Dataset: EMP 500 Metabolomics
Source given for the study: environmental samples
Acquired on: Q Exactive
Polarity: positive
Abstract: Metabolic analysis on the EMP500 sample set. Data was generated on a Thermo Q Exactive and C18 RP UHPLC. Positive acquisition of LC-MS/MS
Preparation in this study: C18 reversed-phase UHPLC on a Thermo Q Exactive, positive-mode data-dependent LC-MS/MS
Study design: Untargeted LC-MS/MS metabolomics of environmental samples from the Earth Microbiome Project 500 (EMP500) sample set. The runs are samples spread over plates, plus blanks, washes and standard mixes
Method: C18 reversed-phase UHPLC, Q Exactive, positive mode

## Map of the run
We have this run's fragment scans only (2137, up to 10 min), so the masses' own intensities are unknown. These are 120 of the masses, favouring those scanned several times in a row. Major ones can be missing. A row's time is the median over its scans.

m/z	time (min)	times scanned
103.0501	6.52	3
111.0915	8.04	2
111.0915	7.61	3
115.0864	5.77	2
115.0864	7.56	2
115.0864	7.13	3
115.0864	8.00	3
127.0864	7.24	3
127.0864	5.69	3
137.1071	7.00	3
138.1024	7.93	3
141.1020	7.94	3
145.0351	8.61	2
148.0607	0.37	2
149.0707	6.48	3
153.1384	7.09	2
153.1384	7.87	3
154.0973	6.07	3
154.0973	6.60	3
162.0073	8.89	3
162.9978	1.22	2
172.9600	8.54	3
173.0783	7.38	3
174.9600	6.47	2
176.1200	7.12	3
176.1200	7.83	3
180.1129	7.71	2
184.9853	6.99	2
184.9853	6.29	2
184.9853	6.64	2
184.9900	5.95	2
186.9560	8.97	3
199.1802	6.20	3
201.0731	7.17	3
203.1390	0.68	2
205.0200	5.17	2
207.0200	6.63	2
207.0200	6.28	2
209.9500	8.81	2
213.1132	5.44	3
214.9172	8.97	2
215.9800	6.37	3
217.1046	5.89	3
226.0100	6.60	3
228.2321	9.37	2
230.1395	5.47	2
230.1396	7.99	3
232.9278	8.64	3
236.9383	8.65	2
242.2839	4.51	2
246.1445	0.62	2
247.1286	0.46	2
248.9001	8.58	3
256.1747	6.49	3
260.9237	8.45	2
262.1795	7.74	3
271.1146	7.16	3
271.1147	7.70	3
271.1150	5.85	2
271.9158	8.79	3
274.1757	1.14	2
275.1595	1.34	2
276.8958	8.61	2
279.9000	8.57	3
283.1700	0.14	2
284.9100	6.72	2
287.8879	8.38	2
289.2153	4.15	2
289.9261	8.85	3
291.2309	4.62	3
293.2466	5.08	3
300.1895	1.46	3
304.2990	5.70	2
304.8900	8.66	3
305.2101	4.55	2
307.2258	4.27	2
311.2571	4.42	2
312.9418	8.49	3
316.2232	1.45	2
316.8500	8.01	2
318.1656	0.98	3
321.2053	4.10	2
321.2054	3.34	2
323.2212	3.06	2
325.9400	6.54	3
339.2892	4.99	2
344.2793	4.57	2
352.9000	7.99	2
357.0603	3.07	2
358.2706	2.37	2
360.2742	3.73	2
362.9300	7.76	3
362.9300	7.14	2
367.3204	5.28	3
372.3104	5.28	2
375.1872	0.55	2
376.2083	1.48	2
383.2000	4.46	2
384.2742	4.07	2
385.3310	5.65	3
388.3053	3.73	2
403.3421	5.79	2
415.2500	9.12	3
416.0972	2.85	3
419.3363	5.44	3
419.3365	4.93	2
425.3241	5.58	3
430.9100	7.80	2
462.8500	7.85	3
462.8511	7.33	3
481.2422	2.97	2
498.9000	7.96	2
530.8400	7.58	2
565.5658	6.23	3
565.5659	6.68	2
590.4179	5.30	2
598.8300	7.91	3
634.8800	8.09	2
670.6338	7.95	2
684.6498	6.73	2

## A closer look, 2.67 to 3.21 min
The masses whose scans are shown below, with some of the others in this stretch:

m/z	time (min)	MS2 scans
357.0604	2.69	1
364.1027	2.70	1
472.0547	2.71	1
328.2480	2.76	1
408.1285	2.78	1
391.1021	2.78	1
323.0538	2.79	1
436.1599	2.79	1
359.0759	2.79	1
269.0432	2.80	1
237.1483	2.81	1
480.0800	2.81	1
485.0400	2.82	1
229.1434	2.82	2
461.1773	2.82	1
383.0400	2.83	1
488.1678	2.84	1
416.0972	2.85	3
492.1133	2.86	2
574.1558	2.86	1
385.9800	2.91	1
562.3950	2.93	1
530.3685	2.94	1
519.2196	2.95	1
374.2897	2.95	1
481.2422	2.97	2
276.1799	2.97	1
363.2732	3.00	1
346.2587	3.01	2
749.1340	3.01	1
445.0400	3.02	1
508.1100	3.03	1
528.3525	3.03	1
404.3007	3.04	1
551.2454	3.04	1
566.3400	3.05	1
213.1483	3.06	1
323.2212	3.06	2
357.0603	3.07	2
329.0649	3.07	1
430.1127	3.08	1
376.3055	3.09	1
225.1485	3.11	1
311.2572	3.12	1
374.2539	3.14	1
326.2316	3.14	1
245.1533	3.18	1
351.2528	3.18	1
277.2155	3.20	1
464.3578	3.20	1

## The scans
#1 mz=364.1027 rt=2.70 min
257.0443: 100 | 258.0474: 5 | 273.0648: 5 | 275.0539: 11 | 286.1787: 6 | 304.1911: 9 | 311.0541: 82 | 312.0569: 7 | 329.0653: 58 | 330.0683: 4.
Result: Ion formula probably C17H18NO8+. Confidence 0.59.
Peaks: 257.0443: C14H9O5+ | 275.0539: C14H11O6+ | 311.0541: C17H11O6+ | 329.0653: C17H13O7+

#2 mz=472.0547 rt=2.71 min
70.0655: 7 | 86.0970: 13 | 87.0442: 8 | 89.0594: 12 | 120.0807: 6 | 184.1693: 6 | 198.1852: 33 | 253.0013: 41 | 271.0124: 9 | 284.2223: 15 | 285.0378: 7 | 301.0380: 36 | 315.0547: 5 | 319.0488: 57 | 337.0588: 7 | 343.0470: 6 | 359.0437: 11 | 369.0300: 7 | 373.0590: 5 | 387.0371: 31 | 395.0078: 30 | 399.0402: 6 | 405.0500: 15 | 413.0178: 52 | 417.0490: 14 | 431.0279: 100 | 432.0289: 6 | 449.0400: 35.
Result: By mass alone: 120.0807 C8H10N+, 89.0594 C4H9O2+, 87.0442 C4H7O2+, 86.0970 C5H12N+, 70.0655 C4H8N+. Candidate ion formulas, none certain: C18H18NO12S+, score 0.11.

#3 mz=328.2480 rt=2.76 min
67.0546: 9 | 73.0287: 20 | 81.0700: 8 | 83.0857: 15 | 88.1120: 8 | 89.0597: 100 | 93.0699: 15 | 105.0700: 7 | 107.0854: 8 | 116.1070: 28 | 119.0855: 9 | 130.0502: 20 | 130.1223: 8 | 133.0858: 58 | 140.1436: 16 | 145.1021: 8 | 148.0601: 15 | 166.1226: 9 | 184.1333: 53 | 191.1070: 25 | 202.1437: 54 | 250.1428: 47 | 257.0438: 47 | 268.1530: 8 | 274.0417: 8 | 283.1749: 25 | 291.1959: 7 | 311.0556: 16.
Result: Ion formula probably C18H34NO4+. Confidence 0.83.
Peaks: 67.0546: C5H7+ | 73.0287: C3H5O2+ | 81.0700: C6H9+ | 83.0857: C6H11+ | 93.0699: C7H9+ | 105.0700: C8H9+ | 107.0854: C8H11+ | 119.0855: C9H11+ | 145.1021: C11H13+ | 166.1226: C10H16NO+ | 184.1333: C10H18NO2+ | 202.1437: C10H20NO3+

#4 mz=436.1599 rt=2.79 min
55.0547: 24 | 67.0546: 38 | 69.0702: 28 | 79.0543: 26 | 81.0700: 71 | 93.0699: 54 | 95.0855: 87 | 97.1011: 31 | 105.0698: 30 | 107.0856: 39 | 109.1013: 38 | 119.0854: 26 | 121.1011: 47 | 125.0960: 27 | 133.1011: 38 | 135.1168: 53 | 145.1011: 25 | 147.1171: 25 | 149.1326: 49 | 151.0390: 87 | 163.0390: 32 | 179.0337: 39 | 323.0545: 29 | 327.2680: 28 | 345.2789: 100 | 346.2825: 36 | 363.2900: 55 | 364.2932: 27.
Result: By mass alone: 149.1326 C11H17+, 147.1171 C11H15+, 145.1011 C11H13+, 135.1168 C10H15+, 133.1011 C10H13+, 121.1011 C9H13+, 119.0854 C9H11+, 109.1013 C8H13+, 107.0856 C8H11+, 105.0698 C8H9+, 97.1011 C7H13+, 95.0855 C7H11+, 93.0699 C7H9+, 81.0700 C6H9+, 79.0543 C6H7+, 69.0702 C5H9+, 67.0546 C5H7+, 55.0547 C4H7+.

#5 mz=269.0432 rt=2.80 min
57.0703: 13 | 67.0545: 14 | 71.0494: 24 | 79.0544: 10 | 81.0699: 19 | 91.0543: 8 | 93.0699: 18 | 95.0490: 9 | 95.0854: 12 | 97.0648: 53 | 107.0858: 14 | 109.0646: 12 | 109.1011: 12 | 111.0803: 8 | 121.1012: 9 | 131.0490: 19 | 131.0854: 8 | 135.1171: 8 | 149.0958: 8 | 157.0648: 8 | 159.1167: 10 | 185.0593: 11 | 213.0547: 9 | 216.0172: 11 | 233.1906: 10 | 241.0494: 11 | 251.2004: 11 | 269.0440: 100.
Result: Mass differences fit CO to 241.0494. By mass alone: 91.0543 C7H7+, 81.0699 C6H9+, 79.0544 C6H7+, 71.0494 C4H7O+, 67.0545 C5H7+, 57.0703 C4H9+. Possible markers: 91.0543 (benzyl or tropylium).

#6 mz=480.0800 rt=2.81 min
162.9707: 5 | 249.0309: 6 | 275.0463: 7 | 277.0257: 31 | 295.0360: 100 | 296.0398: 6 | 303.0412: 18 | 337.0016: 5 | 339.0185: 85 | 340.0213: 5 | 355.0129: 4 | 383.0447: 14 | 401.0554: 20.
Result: Probably not a sample metabolite as such: iron adduct ion, FeC16H26NO12+. A better scan would help confirm this. Confidence 0.61.

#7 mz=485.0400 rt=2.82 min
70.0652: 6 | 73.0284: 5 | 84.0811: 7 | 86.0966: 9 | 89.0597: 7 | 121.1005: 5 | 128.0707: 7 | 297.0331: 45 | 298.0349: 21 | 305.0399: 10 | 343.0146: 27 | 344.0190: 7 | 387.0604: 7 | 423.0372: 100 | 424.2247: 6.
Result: By mass alone: 121.1005 C9H13+, 89.0597 C4H9O2+, 86.0966 C5H12N+, 84.0811 C5H10N+, 70.0652 C4H8N+.

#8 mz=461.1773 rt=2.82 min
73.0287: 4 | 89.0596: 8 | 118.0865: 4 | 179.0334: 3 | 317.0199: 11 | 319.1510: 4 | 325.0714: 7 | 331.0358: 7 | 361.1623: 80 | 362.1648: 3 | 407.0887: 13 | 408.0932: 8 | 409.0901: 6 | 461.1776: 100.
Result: Ion formula probably C22H30NaO9+. Confidence 0.67.
Peaks: 73.0287: C3H5O2+ | 89.0596: C4H9O2+ | 179.0334: C9H7O4+ | 319.1510: C16H24NaO5+ | 461.1776: precursor

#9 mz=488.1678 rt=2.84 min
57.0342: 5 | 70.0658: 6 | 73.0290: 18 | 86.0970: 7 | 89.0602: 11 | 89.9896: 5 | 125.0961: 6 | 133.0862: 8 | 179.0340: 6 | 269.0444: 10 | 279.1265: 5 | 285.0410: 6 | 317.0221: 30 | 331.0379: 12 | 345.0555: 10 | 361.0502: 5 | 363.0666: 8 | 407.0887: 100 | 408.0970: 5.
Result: By mass alone: 133.0862 C6H13O3+, 89.0602 C4H9O2+, 86.0970 C5H12N+, 73.0290 C3H5O2+, 70.0658 C4H8N+.

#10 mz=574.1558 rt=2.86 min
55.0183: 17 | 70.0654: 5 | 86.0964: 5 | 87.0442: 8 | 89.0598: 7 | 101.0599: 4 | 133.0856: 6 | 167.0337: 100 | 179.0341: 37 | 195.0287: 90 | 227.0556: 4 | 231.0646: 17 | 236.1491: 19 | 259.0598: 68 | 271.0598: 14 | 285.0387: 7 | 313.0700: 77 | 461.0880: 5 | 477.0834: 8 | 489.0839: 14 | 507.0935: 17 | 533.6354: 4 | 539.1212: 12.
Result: Mass differences fit H2O + NH3 to 539.1212. By mass alone: 89.0598 C4H9O2+, 87.0442 C4H7O2+, 70.0654 C4H8N+, 55.0183 C3H3O+. Candidate ion formulas, none certain: C27H28NO13+, score 0.29.

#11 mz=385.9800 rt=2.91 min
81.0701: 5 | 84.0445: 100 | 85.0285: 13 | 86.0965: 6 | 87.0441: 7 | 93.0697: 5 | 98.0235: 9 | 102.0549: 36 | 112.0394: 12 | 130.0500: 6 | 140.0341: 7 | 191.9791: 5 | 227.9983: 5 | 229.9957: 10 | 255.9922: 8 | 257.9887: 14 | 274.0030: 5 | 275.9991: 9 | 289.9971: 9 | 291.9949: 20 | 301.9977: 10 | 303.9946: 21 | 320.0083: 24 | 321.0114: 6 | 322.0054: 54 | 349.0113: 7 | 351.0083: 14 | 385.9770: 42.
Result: Candidate ion formulas, none certain: C15H10FKN3O2S2+, score 0.81. If right, neutral C15H10FN3O2S2, [M+K]+. Under C15H10FKN3O2S2+: assigned ions: 322.0054 C14H9KN3O2S+, 257.9887 C10H6FKN3S+, 112.0394 C5H6NO2+, 98.0235 C4H4NO2+, 85.0285 C4H5O2+, 84.0445 C4H6NO+.

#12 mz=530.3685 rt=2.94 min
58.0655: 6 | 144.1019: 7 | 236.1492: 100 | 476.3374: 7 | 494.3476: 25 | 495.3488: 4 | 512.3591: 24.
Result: Tentatively the lipid LDGTS 18:2;O2 (C28H51NO8, [M+H]+). Confidence 0.60.
Peaks: 58.0655: C3H8N+ | 144.1019: C7H14NO2+ | 236.1492: C10H22NO5+ | 476.3374: C28H46NO5+ | 494.3476: C28H48NO6+ | 512.3591: C28H50NO7+

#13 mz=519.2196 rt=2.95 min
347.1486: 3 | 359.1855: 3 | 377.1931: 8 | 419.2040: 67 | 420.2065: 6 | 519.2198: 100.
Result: Ion formula probably C25H36NaO10+. Confidence 0.54.
Peaks: 359.1855: C21H27O5+ | 377.1931: C19H30NaO6+ | 519.2198: precursor

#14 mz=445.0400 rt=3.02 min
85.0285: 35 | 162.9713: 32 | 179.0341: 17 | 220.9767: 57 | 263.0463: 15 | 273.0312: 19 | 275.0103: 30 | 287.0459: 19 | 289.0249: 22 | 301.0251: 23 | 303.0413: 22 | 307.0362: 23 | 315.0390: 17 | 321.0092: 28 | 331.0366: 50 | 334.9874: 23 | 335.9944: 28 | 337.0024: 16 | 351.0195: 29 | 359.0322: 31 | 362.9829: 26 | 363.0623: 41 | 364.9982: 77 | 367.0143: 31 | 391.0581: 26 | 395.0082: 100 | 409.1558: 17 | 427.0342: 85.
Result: By mass alone: 85.0285 C4H5O2+.

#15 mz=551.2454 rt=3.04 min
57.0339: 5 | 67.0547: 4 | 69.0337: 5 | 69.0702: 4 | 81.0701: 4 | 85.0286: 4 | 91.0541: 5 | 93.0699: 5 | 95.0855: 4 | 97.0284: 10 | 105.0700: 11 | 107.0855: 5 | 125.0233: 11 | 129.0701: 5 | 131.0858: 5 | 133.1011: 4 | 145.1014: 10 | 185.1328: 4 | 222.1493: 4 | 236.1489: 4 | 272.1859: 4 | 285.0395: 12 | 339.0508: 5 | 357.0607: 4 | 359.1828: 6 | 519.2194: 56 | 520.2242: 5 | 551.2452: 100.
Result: Ion formula probably C26H40NaO11+. Confidence 0.88.
Peaks: 57.0339: C3H5O+ | 67.0547: C5H7+ | 69.0337: C4H5O+ | 69.0702: C5H9+ | 81.0701: C6H9+ | 85.0286: C4H5O2+ | 91.0541: C7H7+ | 93.0699: C7H9+ | 95.0855: C7H11+ | 97.0284: C5H5O2+ | 105.0700: C8H9+ | 107.0855: C8H11+ | 125.0233: C6H5O3+ | 129.0701: C10H9+ | 131.0858: C10H11+ | 133.1011: C10H13+ | 145.1014: C11H13+ | 185.1328: C14H17+ | 285.0395: C15H9O6+ | 359.1828: C19H28NaO5+ | 519.2194: C25H36NaO10+ | 551.2452: precursor

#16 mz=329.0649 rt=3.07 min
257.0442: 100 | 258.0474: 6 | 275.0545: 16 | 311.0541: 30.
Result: Ion formula C17H13O7+; adduct and structure open. Confidence 1.00.
Peaks: 257.0442: C14H9O5+ | 275.0545: C14H11O6+ | 311.0541: C17H11O6+

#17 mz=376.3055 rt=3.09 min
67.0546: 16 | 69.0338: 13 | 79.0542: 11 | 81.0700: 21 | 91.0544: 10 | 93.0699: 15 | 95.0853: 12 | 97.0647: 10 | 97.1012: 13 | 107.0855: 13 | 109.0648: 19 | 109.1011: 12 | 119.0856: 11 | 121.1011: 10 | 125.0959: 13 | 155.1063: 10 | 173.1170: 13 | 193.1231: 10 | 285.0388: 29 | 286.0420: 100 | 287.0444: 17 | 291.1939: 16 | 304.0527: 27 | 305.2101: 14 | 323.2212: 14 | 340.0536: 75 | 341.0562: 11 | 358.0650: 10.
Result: Ion formula probably C20H42NO5+. Another ion of the same compound would help confirm this. Much of the strong signal is not assigned to this ion.

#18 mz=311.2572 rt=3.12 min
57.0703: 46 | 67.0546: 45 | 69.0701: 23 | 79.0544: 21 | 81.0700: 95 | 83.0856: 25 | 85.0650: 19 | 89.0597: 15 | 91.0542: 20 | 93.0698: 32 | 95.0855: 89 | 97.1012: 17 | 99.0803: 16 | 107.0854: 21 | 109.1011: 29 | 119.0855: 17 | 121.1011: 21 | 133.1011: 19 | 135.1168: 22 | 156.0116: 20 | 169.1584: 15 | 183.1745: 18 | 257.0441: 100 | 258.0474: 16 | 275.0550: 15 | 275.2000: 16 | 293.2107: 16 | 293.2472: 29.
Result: Ion formula C19H35O3+; adduct and structure open. Confidence 0.99.
Peaks: 57.0703: C4H9+ | 67.0546: C5H7+ | 69.0701: C5H9+ | 79.0544: C6H7+ | 81.0700: C6H9+ | 83.0856: C6H11+ | 85.0650: C5H9O+ | 91.0542: C7H7+ | 93.0698: C7H9+ | 95.0855: C7H11+ | 97.1012: C7H13+ | 99.0803: C6H11O+ | 107.0854: C8H11+ | 109.1011: C8H13+ | 119.0855: C9H11+ | 121.1011: C9H13+ | 133.1011: C10H13+ | 135.1168: C10H15+ | 169.1584: C11H21O+ | 183.1745: C12H23O+ | 293.2472: C19H33O2+

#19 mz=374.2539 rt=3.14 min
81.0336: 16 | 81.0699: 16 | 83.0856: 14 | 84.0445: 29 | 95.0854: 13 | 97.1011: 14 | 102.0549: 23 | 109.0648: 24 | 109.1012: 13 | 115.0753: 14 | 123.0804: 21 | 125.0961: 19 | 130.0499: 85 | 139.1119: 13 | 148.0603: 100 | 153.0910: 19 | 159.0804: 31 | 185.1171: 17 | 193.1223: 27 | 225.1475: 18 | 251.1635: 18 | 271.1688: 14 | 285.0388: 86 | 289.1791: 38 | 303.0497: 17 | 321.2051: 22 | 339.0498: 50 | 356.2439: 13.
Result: Likely formula C19H35NO6 ([M+H]+, ion C19H36NO6+). Confidence 0.95.
Peaks: 81.0336: C5H5O+ | 81.0699: C6H9+ | 83.0856: C6H11+ | 84.0445: C4H6NO+ | 95.0854: C7H11+ | 97.1011: C7H13+ | 102.0549: C4H8NO2+ | 109.0648: C7H9O+ | 109.1012: C8H13+ | 115.0753: C6H11O2+ | 123.0804: C8H11O+ | 125.0961: C8H13O+ | 130.0499: C5H8NO3+ | 139.1119: C9H15O+ | 148.0603: C5H10NO4+ | 153.0910: C9H13O2+ | 159.0804: C11H11O+ | 185.1171: C10H17O3+ | 193.1223: C12H17O2+ | 225.1475: C13H21O3+ | 271.1688: C18H23O2+ | 289.1791: C18H25O3+ | 321.2051: C19H29O4+ | 356.2439: C19H34NO5+
Possible structures for C19H35NO6 [M+H]+ (probability): 3-hydroxytetradecanoyl glutamic acid, CCCCCCCCCCCC(O)CC(=O)NC(CCC(=O)O)C(=O)O (in silico) (0.19) | 2-(5-butylnonan-5-yloxycarbonylamino)pentanedioic acid, CCCCC(CCCC)(CCCC)OC(=O)NC(CCC(=O)O)C(=O)O (0.04) | something else (0.77)

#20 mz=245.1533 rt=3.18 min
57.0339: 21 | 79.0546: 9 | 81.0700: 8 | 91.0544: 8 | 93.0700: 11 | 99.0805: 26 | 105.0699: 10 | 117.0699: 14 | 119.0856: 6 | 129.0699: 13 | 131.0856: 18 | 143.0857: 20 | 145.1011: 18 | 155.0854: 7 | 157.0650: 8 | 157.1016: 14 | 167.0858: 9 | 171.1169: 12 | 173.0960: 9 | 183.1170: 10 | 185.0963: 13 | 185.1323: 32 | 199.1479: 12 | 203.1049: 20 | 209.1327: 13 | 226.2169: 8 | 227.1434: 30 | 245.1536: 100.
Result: Ion formula C16H21O2+; adduct and structure open. Confidence 1.00.
Peaks: 57.0339: C3H5O+ | 79.0546: C6H7+ | 81.0700: C6H9+ | 91.0544: C7H7+ | 93.0700: C7H9+ | 99.0805: C6H11O+ | 105.0699: C8H9+ | 117.0699: C9H9+ | 119.0856: C9H11+ | 129.0699: C10H9+ | 131.0856: C10H11+ | 143.0857: C11H11+ | 145.1011: C11H13+ | 155.0854: C12H11+ | 157.0650: C11H9O+ | 157.1016: C12H13+ | 167.0858: C13H11+ | 171.1169: C13H15+ | 173.0960: C12H13O+ | 183.1170: C14H15+ | 185.0963: C13H13O+ | 185.1323: C14H17+ | 199.1479: C15H19+ | 209.1327: C16H17+ | 227.1434: C16H19O+ | 245.1536: precursor

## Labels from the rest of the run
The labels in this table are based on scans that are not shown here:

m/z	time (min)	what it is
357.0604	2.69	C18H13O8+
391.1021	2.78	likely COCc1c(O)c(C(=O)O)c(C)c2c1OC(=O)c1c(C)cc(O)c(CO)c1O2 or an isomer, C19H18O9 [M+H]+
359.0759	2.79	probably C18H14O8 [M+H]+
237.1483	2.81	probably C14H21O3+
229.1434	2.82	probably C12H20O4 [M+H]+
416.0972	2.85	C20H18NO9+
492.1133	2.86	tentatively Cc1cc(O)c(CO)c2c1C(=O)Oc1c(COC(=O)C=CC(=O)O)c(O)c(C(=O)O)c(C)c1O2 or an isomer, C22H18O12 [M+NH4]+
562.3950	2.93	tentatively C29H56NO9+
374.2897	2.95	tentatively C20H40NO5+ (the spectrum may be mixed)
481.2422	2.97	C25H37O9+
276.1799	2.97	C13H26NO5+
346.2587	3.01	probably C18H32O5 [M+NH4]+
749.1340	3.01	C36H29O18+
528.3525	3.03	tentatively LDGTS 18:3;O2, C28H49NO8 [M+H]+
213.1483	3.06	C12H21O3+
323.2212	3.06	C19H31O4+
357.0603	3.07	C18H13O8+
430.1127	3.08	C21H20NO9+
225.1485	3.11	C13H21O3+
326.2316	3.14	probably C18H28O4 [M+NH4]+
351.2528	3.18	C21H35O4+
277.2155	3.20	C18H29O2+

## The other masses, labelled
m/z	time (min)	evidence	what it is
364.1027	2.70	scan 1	tentatively C17H18NO8+
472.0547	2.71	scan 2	unknown
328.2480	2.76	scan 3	tentatively C18H34NO4+
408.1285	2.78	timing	probably [M+NH4]+ of the molecule that gives 391.1021 (C19H18O9)
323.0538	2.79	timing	probably [M+H-2H2O]+ of the molecule that gives 359.0759 (C18H14O8)
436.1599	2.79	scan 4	unknown
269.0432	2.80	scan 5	unknown
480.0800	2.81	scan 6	probably an iron adduct ion
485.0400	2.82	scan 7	unknown
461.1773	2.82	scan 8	tentatively C22H30NaO9+
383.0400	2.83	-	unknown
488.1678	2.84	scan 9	unknown
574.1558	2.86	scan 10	unknown
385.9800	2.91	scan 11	unknown
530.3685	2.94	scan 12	tentatively LDGTS 18:2;O2, C28H51NO8 [M+H]+
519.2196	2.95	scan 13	tentatively C25H36NaO10+
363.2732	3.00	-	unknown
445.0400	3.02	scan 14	unknown
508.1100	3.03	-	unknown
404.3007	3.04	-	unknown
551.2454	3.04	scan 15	tentatively C26H40NaO11+
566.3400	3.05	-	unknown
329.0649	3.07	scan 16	C17H13O7+
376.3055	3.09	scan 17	tentatively C20H42NO5+ (the spectrum may be mixed)
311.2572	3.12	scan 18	C19H35O3+
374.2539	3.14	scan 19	probably C19H35NO6 [M+H]+
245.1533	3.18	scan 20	C16H21O2+
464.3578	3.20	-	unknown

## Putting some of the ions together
- At 2.78 min, 2 masses probably come from one molecule, likely COCc1c(O)c(C(=O)O)c(C)c2c1OC(=O)c1c(C)cc(O)c(CO)c1O2 or an isomer (C19H18O9): 391.1021 [M+H]+ and 408.1285 [M+NH4]+.
- At 2.79 min, 2 masses probably come from one molecule, C18H14O8: 359.0759 [M+H]+ and 323.0538 [M+H-2H2O]+.